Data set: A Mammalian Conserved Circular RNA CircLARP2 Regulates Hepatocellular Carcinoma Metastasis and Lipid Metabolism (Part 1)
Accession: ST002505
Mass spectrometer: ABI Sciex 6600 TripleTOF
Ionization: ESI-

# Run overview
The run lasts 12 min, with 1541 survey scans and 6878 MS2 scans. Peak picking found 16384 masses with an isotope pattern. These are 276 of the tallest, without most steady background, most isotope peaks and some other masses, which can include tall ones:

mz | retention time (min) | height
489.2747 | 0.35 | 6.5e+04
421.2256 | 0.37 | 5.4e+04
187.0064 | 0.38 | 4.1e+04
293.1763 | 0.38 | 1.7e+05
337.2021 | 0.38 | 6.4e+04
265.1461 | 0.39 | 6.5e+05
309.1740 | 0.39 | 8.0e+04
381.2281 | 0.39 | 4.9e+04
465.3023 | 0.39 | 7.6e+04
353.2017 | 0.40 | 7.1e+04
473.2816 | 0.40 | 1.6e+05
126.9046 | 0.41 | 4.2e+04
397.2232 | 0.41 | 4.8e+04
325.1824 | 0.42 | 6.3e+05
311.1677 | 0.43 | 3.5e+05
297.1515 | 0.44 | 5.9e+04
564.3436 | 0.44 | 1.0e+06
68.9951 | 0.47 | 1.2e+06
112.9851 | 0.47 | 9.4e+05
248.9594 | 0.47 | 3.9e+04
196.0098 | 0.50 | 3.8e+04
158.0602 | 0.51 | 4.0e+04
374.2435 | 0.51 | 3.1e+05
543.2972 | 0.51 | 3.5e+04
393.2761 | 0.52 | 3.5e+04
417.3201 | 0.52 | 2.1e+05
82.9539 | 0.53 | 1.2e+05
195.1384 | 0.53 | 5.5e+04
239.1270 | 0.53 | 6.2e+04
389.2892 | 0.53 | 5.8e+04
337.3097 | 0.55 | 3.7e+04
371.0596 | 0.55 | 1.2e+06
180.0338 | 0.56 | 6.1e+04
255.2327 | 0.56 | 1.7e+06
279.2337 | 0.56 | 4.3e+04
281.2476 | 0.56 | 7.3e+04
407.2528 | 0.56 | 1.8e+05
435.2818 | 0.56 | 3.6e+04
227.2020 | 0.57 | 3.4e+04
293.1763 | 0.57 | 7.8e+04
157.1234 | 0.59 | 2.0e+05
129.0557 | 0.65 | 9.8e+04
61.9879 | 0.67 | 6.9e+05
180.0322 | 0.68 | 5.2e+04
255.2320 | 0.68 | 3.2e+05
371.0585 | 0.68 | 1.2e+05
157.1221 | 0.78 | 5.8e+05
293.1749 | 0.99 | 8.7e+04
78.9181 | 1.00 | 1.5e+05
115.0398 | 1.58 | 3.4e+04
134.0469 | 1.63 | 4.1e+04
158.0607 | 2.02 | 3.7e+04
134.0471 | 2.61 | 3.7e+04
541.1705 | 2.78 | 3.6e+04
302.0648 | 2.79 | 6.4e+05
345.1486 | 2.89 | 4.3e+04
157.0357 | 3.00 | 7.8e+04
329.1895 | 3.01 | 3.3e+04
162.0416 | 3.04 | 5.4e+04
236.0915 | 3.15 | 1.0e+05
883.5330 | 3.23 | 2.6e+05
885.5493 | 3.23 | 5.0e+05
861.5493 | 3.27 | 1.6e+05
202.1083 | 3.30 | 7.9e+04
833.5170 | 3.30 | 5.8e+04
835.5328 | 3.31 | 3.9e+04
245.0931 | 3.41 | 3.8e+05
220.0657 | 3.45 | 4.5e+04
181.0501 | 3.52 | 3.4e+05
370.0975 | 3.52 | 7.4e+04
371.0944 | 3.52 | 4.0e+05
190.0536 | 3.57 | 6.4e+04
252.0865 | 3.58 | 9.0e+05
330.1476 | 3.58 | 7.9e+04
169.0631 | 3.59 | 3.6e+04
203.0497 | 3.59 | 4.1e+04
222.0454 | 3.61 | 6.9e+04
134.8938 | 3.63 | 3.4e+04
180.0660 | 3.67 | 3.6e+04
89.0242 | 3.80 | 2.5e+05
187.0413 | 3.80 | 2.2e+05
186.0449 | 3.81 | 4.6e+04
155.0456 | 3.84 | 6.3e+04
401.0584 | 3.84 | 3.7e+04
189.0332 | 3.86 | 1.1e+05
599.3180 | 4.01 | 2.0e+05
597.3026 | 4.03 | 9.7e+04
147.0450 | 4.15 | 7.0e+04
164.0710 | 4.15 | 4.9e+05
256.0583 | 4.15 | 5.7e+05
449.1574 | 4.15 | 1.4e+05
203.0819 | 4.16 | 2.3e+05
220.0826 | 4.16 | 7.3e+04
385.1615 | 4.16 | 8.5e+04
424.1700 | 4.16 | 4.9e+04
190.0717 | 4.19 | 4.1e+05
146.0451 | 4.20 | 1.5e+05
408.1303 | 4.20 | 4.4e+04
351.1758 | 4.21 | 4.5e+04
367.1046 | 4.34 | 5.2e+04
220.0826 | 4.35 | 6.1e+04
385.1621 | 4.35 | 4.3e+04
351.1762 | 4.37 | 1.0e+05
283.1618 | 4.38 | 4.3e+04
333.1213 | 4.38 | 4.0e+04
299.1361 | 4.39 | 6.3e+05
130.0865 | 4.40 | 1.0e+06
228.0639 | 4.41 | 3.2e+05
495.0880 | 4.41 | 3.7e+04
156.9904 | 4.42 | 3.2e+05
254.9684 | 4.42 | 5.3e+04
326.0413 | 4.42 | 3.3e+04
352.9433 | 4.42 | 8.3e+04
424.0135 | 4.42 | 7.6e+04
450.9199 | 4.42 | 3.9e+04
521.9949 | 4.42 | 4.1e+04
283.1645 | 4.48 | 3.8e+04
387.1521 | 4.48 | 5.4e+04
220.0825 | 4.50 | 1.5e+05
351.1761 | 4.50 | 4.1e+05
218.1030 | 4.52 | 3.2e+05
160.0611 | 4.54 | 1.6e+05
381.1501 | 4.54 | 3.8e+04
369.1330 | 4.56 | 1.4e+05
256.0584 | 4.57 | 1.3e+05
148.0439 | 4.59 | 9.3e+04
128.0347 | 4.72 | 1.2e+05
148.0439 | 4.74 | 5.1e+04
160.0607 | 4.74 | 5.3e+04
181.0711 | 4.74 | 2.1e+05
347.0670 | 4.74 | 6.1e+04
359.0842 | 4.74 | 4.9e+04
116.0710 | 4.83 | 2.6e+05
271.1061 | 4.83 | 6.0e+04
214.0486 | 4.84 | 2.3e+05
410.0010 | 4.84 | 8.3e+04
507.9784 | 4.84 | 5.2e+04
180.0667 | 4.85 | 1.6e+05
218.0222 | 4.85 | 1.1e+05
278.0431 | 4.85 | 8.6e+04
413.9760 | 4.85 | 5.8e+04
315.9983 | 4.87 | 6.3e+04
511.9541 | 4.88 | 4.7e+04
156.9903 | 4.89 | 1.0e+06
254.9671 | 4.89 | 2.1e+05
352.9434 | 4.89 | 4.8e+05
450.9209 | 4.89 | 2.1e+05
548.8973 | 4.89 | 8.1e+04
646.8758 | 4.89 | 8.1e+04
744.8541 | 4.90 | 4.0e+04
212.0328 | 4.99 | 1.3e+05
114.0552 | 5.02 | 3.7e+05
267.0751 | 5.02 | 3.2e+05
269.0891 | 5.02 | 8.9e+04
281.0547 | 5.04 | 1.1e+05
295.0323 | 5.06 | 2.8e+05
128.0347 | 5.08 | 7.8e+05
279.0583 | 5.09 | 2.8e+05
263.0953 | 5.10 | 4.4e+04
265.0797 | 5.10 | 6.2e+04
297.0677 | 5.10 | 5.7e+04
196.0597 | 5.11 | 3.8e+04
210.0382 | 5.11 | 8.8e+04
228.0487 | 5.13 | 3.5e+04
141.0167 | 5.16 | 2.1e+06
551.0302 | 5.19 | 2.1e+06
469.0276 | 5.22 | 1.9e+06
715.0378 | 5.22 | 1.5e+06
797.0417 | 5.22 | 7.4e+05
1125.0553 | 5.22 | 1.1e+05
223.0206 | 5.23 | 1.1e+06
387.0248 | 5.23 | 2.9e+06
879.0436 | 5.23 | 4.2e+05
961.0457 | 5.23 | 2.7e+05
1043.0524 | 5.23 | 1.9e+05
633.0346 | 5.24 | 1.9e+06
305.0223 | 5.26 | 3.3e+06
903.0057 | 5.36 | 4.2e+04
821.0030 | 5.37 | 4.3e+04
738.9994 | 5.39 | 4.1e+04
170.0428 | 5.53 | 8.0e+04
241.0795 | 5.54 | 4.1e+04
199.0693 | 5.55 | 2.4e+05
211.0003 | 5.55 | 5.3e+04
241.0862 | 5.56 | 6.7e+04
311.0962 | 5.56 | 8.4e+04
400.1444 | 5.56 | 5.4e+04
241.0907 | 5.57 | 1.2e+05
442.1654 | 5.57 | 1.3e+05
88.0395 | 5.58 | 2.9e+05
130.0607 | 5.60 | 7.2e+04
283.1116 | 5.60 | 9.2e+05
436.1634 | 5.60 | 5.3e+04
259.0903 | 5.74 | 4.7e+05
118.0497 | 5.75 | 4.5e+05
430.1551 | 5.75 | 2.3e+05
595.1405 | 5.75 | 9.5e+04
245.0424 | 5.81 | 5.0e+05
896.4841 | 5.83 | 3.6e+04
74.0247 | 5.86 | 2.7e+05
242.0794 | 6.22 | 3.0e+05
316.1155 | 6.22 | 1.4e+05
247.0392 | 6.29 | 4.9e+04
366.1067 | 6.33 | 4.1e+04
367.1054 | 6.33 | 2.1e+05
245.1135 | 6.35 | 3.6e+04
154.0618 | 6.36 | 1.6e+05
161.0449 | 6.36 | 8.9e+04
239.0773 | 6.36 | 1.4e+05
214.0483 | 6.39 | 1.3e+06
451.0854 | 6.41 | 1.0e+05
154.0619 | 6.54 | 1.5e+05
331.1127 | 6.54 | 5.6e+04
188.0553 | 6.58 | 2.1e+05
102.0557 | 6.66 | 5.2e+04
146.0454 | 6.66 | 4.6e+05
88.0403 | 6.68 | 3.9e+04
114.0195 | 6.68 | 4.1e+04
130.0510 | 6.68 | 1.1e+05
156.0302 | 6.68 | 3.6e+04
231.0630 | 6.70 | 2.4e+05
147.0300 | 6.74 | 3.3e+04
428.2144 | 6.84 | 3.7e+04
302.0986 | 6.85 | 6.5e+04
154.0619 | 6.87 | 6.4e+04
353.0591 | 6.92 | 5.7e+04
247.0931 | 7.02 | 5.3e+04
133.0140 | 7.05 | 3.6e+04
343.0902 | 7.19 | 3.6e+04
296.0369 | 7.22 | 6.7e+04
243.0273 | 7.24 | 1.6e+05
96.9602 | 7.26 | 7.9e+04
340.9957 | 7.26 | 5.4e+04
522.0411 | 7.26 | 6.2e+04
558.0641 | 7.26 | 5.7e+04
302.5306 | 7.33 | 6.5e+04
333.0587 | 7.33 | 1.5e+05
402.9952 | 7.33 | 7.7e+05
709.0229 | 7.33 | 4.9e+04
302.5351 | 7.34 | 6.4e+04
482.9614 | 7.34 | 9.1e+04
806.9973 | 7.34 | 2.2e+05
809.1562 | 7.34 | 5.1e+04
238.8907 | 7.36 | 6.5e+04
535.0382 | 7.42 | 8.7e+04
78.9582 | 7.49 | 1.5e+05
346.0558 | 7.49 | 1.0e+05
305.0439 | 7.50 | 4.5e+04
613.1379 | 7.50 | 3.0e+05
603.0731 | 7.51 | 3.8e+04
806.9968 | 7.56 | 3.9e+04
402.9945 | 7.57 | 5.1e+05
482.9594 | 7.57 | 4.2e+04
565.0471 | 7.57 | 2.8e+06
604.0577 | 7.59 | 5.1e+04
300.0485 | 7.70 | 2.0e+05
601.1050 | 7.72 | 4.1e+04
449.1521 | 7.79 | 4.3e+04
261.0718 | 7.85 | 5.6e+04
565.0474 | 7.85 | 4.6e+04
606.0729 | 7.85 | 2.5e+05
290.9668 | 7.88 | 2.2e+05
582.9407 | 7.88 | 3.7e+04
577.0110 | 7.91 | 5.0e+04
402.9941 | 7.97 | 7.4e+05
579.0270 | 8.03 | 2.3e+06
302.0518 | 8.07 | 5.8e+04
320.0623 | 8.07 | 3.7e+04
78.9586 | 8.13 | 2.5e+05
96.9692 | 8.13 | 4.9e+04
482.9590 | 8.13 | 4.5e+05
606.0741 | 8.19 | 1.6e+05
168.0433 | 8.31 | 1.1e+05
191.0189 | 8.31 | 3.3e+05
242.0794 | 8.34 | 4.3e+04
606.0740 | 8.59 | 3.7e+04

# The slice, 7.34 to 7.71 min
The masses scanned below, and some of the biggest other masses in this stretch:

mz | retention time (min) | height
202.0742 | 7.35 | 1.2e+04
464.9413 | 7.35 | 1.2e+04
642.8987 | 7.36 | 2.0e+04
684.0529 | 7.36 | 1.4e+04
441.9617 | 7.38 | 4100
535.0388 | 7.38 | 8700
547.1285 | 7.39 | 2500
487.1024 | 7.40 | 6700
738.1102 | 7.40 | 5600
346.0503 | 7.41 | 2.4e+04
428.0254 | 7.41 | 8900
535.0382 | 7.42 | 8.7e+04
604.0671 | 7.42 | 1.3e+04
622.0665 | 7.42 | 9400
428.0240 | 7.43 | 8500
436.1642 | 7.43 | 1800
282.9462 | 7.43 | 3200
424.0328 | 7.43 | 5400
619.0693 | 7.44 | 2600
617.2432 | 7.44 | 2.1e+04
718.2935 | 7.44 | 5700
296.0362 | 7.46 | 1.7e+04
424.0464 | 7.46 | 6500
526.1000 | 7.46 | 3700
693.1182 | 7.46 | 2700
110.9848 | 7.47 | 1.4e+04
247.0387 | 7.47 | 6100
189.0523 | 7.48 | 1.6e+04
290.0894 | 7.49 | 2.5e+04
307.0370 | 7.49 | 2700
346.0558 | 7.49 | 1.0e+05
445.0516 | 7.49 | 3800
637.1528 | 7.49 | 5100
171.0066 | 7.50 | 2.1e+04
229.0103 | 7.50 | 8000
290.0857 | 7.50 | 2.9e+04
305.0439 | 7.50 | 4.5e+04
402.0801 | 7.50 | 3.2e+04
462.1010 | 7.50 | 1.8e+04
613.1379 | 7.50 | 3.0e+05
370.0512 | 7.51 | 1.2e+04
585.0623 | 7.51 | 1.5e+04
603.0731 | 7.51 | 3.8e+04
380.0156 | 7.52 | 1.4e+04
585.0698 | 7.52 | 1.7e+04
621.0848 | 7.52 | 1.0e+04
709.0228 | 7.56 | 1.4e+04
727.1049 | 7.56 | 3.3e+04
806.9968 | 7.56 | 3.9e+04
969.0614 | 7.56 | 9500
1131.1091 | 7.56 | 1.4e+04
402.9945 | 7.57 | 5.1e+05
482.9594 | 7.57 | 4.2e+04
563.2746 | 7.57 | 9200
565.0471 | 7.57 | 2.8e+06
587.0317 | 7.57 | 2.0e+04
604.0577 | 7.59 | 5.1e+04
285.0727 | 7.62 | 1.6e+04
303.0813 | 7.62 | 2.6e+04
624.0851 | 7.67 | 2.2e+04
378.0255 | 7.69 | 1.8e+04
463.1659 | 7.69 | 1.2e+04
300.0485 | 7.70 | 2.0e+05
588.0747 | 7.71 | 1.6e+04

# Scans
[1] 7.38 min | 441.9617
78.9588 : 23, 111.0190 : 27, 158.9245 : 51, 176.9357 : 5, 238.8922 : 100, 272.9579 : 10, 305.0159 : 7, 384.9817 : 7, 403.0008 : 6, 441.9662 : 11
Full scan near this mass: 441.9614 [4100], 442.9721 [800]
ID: Reads as inorganic or metal-containing ion. Confidence 0.65.

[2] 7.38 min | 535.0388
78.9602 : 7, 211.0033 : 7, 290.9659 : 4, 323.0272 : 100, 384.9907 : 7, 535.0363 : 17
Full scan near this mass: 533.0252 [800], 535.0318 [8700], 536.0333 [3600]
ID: Likely formula C14H22N2O16P2 ([M-H]-, ion C14H21N2O16P2-). Confidence 1.00.
Fragment ions: m/z 78.9602 O3P-; m/z 535.0363 C14H21N2O16P2- precursor

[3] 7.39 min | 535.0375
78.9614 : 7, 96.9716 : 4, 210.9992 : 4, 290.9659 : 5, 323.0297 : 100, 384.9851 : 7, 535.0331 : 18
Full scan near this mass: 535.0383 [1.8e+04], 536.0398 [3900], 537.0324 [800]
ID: Likely formula C14H22N2O16P2 ([M-H]-, ion C14H21N2O16P2-). Confidence 1.00.
Fragment ions: m/z 384.9851 C9H11N2O11P2-; m/z 535.0331 C14H21N2O16P2- precursor

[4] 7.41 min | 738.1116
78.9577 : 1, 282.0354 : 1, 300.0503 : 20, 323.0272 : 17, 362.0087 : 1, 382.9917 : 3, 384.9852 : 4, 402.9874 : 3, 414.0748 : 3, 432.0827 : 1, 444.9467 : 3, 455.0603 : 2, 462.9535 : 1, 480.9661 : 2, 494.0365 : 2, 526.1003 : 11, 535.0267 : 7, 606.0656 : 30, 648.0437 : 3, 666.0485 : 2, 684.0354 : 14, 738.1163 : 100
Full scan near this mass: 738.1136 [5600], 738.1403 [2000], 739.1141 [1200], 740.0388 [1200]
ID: Best ion formula, uncertain: C22H34N3O21P2-. A better scan would help confirm this. Confidence 0.69.
Fragment ions: m/z 78.9577 O3P-; m/z 648.0437 C18H24N3O19P2-; m/z 666.0485 C19H26NO21P2-; m/z 738.1163 C22H34N3O21P2- precursor

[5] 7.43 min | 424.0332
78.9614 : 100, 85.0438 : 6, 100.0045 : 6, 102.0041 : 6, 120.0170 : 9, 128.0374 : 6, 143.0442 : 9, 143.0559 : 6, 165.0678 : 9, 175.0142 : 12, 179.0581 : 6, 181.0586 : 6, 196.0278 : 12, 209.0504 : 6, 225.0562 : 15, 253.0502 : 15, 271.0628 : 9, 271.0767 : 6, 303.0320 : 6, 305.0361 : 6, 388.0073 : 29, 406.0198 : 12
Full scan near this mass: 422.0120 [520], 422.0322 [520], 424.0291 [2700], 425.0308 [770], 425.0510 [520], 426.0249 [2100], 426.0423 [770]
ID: Losses from the precursor: H2O to 406.0198. Small ions: 100.0045 C3H2NO3-.

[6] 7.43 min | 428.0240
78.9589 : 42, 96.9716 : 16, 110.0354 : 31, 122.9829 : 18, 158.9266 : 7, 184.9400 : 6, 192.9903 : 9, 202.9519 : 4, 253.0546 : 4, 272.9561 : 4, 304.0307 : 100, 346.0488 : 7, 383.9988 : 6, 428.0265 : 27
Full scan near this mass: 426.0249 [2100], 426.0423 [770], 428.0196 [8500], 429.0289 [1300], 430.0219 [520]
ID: Likely formula C11H17N3O11P2 ([M-H]-, ion C11H16N3O11P2-).

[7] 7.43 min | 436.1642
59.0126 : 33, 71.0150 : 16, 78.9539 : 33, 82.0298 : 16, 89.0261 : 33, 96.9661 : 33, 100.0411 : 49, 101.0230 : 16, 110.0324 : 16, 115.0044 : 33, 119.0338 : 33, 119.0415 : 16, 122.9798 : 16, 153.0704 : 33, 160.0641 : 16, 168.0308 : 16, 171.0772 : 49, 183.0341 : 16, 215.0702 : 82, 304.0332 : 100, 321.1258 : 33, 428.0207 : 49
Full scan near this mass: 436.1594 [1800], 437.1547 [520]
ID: Small ions: 100.0411 C4H6NO2-, 71.0150 C3H3O2-, 59.0126 C2H3O2-.

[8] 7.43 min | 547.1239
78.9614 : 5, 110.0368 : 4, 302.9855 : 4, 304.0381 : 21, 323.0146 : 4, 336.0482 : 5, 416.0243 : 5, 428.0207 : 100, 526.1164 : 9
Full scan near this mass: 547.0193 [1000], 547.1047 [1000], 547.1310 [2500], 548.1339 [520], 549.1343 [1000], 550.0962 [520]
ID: Best ion formula, uncertain: C16H29N4O13P2-. This ion alone may not settle the call.

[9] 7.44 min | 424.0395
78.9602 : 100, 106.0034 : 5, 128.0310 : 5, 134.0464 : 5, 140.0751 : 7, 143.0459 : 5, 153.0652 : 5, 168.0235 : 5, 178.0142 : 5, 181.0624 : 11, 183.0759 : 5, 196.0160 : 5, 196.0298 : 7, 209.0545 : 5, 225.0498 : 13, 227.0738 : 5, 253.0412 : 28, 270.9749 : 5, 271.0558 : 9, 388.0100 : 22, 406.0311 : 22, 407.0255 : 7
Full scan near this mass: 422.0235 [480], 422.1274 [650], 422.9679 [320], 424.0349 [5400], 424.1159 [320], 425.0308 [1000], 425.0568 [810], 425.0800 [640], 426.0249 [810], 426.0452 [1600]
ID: Formula only (level 4): C15H10ClF2N7O4, [M-H]-.
Fragment ions: m/z 78.9602 CClO2-; m/z 106.0034 C4N3O-; m/z 209.0545 C10H7F2N2O-; m/z 406.0311 C15H7ClF2N7O3-

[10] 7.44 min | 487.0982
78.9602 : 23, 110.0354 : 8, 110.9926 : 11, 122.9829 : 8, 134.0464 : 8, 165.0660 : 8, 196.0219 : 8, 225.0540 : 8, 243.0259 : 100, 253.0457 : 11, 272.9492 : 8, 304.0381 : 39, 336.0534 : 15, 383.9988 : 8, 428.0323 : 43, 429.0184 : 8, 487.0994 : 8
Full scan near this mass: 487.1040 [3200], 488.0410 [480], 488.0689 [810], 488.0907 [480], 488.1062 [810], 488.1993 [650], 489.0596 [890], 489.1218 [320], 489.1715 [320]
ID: [M-H]- of C14H26N4O11P2; best candidate, uncertain: Citicoline, C[N+](C)(C)CCOP(=O)(O)OP(=O)([O-])OCC1OC(n2ccc(N)nc2=O)C(O)C1O. Confidence 0.58.
Fragment ions: m/z 78.9602 O3P-; m/z 110.0354 C4H4N3O-; m/z 134.0464 C4H8NO4-; m/z 165.0660 C8H9N2O2-; m/z 196.0219 C3H6N3O7-; m/z 336.0534 C10H16N3O6P2-; m/z 383.9988 C9H12N3O10P2-; m/z 429.0184 C10H15N4O11P2-; m/z 487.0994 C14H25N4O11P2- precursor
Ranked candidates for C14H26N4O11P2 [M-H]-: Citicoline, C[N+](C)(C)CCOP(=O)(O)OP(=O)([O-])OCC1OC(n2ccc(N)nc2=O)C(O)C1O: 0.58; C[N+](C)(C)CCC(OP(=O)(O)OP(=O)([O-])O)C1OC(n2ccc(N)nc2=O)C(O)C1O: 0.05; something else: 0.37

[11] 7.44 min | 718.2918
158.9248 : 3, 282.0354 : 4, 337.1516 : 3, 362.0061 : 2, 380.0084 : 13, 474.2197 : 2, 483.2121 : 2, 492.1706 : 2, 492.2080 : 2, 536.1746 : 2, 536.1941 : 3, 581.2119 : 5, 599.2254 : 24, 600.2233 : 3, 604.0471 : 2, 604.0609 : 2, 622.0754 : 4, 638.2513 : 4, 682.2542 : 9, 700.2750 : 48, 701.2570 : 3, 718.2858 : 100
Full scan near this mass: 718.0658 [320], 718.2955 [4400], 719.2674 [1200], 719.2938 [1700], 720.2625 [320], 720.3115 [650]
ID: Tentative formulas, best first: C32H48NO17-, score 0.49.

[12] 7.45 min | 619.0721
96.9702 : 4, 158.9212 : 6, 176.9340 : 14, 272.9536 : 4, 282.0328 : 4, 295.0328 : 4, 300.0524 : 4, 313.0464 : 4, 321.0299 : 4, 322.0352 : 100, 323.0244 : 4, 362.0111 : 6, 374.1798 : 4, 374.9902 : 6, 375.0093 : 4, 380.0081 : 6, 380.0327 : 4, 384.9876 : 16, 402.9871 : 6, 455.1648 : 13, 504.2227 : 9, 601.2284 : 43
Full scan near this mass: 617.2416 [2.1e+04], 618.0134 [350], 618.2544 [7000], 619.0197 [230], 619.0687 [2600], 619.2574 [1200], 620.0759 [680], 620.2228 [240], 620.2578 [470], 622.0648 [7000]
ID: Best ion formula, uncertain: C17H25N4O17P2-. A better scan would help confirm this. Confidence 0.73.
Fragment ions: m/z 96.9702 H2O4P-
Ranked candidates for C17H26N4O17P2 [M-H]-: CC(=O)NC1C(OP(=O)(O)OP(=O)(O)OCC2OC(n3ccc(=O)[nH]c3=O)C(O)C2O)OC(C(=O)O)C(O)C1N: 0.24; CC(=O)NC1C(OP(=O)(O)OP(=O)(O)OCC2OC(n3ccc(=O)[nH]c3=O)C(O)C2O)OC(C(N)=O)C(O)C1O: 0.13; something else: 0.63

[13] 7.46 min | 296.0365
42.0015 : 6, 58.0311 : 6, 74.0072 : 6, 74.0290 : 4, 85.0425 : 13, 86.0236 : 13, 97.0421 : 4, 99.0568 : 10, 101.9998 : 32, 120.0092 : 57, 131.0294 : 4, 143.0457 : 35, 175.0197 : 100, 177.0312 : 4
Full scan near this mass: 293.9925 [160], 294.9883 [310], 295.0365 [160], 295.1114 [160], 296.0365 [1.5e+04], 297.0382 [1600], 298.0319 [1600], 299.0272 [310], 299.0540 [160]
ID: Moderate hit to Cystinylglycine, C(SSCC(N)C(=O)NCC(=O)O)C(N)C(=O)O; C8H15N3O5S2 as [M-H]-. The formula is firmer than the structure.
Fragment ions: m/z 74.0072 C2H4NS-; m/z 86.0236 C3H4NO2-; m/z 97.0421 C4H5N2O-; m/z 143.0457 C5H7N2O3-; m/z 175.0197 C5H7N2O3S-; m/z 177.0312 C8H5N2O3-

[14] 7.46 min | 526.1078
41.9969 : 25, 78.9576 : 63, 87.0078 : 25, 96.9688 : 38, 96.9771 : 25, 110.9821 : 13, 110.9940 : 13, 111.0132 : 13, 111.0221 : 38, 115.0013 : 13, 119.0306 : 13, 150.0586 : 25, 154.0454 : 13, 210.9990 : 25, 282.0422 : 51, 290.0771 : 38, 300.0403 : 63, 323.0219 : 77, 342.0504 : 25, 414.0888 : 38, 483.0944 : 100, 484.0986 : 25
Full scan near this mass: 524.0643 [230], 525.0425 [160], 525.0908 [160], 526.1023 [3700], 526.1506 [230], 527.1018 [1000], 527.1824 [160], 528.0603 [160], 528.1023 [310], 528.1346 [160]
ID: Small ions: 87.0078 C3H3O3-.

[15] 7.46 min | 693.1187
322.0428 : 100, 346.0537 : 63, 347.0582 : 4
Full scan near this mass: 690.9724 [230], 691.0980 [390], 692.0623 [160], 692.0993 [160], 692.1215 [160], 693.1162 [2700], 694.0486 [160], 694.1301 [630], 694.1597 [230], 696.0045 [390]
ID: The ion is C20H27N10O14P2-. Confidence 0.97. Likely class: Purine nucleotides. This ion alone may not settle the call.

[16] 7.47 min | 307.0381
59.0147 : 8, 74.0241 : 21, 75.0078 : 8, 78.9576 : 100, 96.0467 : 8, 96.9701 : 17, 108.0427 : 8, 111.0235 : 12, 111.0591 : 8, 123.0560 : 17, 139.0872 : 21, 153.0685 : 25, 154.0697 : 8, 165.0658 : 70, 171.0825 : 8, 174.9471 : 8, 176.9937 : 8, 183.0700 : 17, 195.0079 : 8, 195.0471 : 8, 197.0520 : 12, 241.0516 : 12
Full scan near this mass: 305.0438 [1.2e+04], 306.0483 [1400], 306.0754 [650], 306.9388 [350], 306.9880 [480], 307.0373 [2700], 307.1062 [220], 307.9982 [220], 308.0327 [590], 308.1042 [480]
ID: Small ions: 96.0467 C5H6NO-, 75.0078 C2H3O3-, 74.0241 C2H4NO2-, 59.0147 C2H3O2-. Commonly read as 74.0241 (glycinate), though other structures fit.

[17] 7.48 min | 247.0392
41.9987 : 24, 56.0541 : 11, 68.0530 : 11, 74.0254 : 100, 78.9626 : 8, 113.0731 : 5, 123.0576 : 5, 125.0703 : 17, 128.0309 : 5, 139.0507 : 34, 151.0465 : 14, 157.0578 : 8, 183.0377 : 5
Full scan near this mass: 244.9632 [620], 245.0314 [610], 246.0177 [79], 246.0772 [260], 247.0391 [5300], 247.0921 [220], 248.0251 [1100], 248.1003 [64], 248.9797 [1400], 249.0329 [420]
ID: Likely formula C8H12N2O5S ([M-H]-, ion C8H11N2O5S-). Confidence 0.99.
Fragment ions: m/z 41.9987 CNO-; m/z 74.0254 C2H4NO2-; m/z 113.0731 C5H9N2O-; m/z 123.0576 C6H7N2O-; m/z 139.0507 C6H7N2O2-

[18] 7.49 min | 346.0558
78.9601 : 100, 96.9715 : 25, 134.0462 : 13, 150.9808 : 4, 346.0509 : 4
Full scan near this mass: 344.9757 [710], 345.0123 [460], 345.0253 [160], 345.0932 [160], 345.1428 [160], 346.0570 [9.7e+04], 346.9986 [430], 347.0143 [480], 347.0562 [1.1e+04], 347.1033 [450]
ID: Level 2: adenosine 5'-monophosphate | C10H14N5O7P | [M-H]- | Nc1ncnc2c1ncn2C1OC(COP(=O)(O)O)C(O)C1O The isomer 3'-AMP (Nc1ncnc2c1ncn2C1OC(CO)C(OP(=O)(O)O)C1O) fits about as well.
Fragment ions: m/z 78.9601 O3P-

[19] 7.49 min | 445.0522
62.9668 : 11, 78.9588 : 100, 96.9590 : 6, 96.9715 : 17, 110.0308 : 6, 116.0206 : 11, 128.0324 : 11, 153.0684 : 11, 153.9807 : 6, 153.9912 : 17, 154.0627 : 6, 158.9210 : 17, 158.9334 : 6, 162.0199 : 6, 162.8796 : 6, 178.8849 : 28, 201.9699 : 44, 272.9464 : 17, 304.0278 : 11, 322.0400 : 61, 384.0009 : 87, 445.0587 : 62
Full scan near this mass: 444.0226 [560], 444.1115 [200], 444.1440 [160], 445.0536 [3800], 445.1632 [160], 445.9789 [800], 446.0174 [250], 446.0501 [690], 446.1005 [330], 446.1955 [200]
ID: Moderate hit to Cdp-ethanolamine, NCCOP(=O)(O)OP(=O)(O)OCC1OC(n2ccc(N)nc2=O)C(O)C1O; C11H20N4O11P2 as [M-H]-. The formula is firmer than the structure.
Fragment ions: m/z 78.9588 O3P-; m/z 384.0009 C9H12N3O10P2-

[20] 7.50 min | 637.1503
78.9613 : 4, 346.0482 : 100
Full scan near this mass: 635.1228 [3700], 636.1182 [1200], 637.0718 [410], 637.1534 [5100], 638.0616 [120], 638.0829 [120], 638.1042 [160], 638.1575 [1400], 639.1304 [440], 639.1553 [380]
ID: Likely formula C21H31N6O15P ([M-H]-, ion C21H30N6O15P-). Confidence 0.95.
Ranked candidates for C21H31N6O15P [M-H]-: CC(=O)NC1C(O)CC(OP(=O)(O)OCC2OC(n3cnc4c(N)ncnc43)C(O)C2O)(C(=O)O)OC1C(O)C(O)CO (in silico): 0.17; something else: 0.83

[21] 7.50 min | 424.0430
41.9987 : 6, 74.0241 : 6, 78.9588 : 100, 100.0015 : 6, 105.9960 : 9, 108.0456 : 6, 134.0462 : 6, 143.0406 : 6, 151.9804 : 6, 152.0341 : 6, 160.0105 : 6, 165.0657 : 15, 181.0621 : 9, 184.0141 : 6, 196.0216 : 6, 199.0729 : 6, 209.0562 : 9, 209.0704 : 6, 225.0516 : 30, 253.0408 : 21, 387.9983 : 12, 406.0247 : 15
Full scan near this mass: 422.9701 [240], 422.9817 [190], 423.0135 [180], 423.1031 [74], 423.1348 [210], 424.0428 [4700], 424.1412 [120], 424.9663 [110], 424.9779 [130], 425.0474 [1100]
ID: Best ion formula, uncertain: C11H16N5O9P2-. Confidence 0.68.
Fragment ions: m/z 41.9987 CNO-; m/z 74.0241 C2H4NO2-; m/z 78.9588 O3P-; m/z 108.0456 C6H6NO-
Ranked candidates for C11H17N5O9P2 [M-H]-: Nc1ncnc2c1ncn2C1OC(COP(=O)(O)CP(=O)(O)O)C(O)C1O: 0.47; Nc1ncnc2c1ncn2C1CC(COP(=O)(O)OP(=O)(O)O)C(O)C1O: 0.06; something else: 0.47

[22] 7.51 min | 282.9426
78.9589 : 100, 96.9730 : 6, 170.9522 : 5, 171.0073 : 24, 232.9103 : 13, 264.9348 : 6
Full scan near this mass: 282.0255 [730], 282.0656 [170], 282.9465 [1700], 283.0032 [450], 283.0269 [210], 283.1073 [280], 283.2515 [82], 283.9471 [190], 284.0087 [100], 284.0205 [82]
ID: Reads as inorganic or metal-containing ion. Confidence 0.80.

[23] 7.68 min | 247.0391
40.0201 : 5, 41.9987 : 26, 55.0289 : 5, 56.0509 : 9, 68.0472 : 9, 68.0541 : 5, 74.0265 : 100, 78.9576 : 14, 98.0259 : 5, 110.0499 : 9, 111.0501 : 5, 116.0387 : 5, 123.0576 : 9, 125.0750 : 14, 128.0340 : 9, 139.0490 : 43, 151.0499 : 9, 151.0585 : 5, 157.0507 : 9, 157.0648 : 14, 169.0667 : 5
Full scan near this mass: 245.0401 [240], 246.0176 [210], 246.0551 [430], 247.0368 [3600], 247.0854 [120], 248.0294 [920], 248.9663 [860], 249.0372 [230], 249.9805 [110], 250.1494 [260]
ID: Likely formula C8H12N2O5S ([M-H]-, ion C8H11N2O5S-). Much of the strong signal is not assigned to this ion.

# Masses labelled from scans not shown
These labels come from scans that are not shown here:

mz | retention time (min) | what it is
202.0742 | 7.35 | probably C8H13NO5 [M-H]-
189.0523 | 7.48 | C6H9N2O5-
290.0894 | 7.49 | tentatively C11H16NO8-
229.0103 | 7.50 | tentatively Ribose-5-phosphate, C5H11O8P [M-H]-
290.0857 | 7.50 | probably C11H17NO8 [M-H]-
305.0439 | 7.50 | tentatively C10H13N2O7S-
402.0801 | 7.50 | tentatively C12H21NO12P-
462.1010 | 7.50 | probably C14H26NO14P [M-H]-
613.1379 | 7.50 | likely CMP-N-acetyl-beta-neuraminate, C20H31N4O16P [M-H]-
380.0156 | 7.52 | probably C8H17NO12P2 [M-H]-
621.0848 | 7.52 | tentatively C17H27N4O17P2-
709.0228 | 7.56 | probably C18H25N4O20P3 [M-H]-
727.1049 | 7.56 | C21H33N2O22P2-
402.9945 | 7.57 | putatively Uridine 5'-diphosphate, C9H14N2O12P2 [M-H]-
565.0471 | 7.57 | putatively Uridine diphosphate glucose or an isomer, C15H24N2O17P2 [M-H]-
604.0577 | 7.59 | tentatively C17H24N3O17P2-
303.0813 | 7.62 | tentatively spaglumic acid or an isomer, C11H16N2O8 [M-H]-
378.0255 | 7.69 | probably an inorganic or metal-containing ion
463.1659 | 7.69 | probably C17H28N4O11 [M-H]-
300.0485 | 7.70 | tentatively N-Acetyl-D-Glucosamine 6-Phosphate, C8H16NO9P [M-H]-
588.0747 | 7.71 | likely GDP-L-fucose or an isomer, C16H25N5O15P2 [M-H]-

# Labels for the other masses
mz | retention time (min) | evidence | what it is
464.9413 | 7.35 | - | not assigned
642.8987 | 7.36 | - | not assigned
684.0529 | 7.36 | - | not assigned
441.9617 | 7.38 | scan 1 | probably an inorganic or metal-containing ion
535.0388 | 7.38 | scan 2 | probably C14H22N2O16P2 [M-H]-
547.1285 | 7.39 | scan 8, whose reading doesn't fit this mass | not assigned
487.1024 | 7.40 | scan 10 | tentatively Citicoline, C14H26N4O11P2 [M-H]-
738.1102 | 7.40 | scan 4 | tentatively C22H34N3O21P2-
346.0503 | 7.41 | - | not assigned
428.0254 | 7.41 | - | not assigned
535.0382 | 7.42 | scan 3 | probably C14H22N2O16P2 [M-H]-
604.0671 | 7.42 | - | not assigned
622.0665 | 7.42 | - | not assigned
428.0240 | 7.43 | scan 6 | probably C11H17N3O11P2 [M-H]-
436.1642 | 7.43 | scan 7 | not assigned
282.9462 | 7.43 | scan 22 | probably an inorganic or metal-containing ion
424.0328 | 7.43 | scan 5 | not assigned
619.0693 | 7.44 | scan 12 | tentatively C17H25N4O17P2-
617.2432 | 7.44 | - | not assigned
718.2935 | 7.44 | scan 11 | not assigned
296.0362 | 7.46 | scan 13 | tentatively Cystinylglycine or an isomer, C8H15N3O5S2 [M-H]-
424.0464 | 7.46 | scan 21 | tentatively C11H16N5O9P2-
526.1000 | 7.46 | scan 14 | not assigned
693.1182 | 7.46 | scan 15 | probably C20H27N10O14P2-
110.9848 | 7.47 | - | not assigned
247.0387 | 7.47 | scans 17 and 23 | probably C8H12N2O5S [M-H]-
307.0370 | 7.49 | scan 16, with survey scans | probably an isotope peak of 305.0439
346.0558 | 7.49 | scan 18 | putatively adenosine 5'-monophosphate or an isomer, C10H14N5O7P [M-H]-
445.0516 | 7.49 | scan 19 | tentatively Cdp-ethanolamine or an isomer, C11H20N4O11P2 [M-H]-
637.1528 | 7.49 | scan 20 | probably C21H31N6O15P [M-H]-
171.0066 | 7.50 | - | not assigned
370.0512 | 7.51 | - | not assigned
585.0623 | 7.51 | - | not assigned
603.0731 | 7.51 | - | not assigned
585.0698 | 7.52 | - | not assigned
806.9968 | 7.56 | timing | probably [2M-H]- of the molecule that gives 402.9945 (putatively Uridine 5'-diphosphate)
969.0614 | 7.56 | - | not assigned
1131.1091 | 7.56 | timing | probably [2M-H]- of the molecule that gives 565.0471 (putatively Uridine diphosphate glucose or an isomer)
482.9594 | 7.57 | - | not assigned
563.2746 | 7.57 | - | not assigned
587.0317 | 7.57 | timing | probably [M+Na-2H]- of the molecule that gives 565.0471 (putatively Uridine diphosphate glucose or an isomer)
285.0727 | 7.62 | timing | probably [M-H-H2O]- of the molecule that gives 303.0813 (tentatively spaglumic acid or an isomer)
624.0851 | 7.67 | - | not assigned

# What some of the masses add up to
- At 7.57 min, 3 masses probably come from one molecule, putatively Uridine diphosphate glucose or an isomer (C15H24N2O17P2): 565.0471 [M-H]-, 587.0317 [M+Na-2H]- and 1131.1091 [2M-H]-.
- At 7.57 min, 2 masses probably come from one molecule, putatively Uridine 5'-diphosphate (C9H14N2O12P2): 402.9945 [M-H]- and 806.9968 [2M-H]-.
- At 7.62 min, 2 masses probably come from one molecule, tentatively spaglumic acid or an isomer (C11H16N2O8): 303.0813 [M-H]- and 285.0727 [M-H-H2O]-.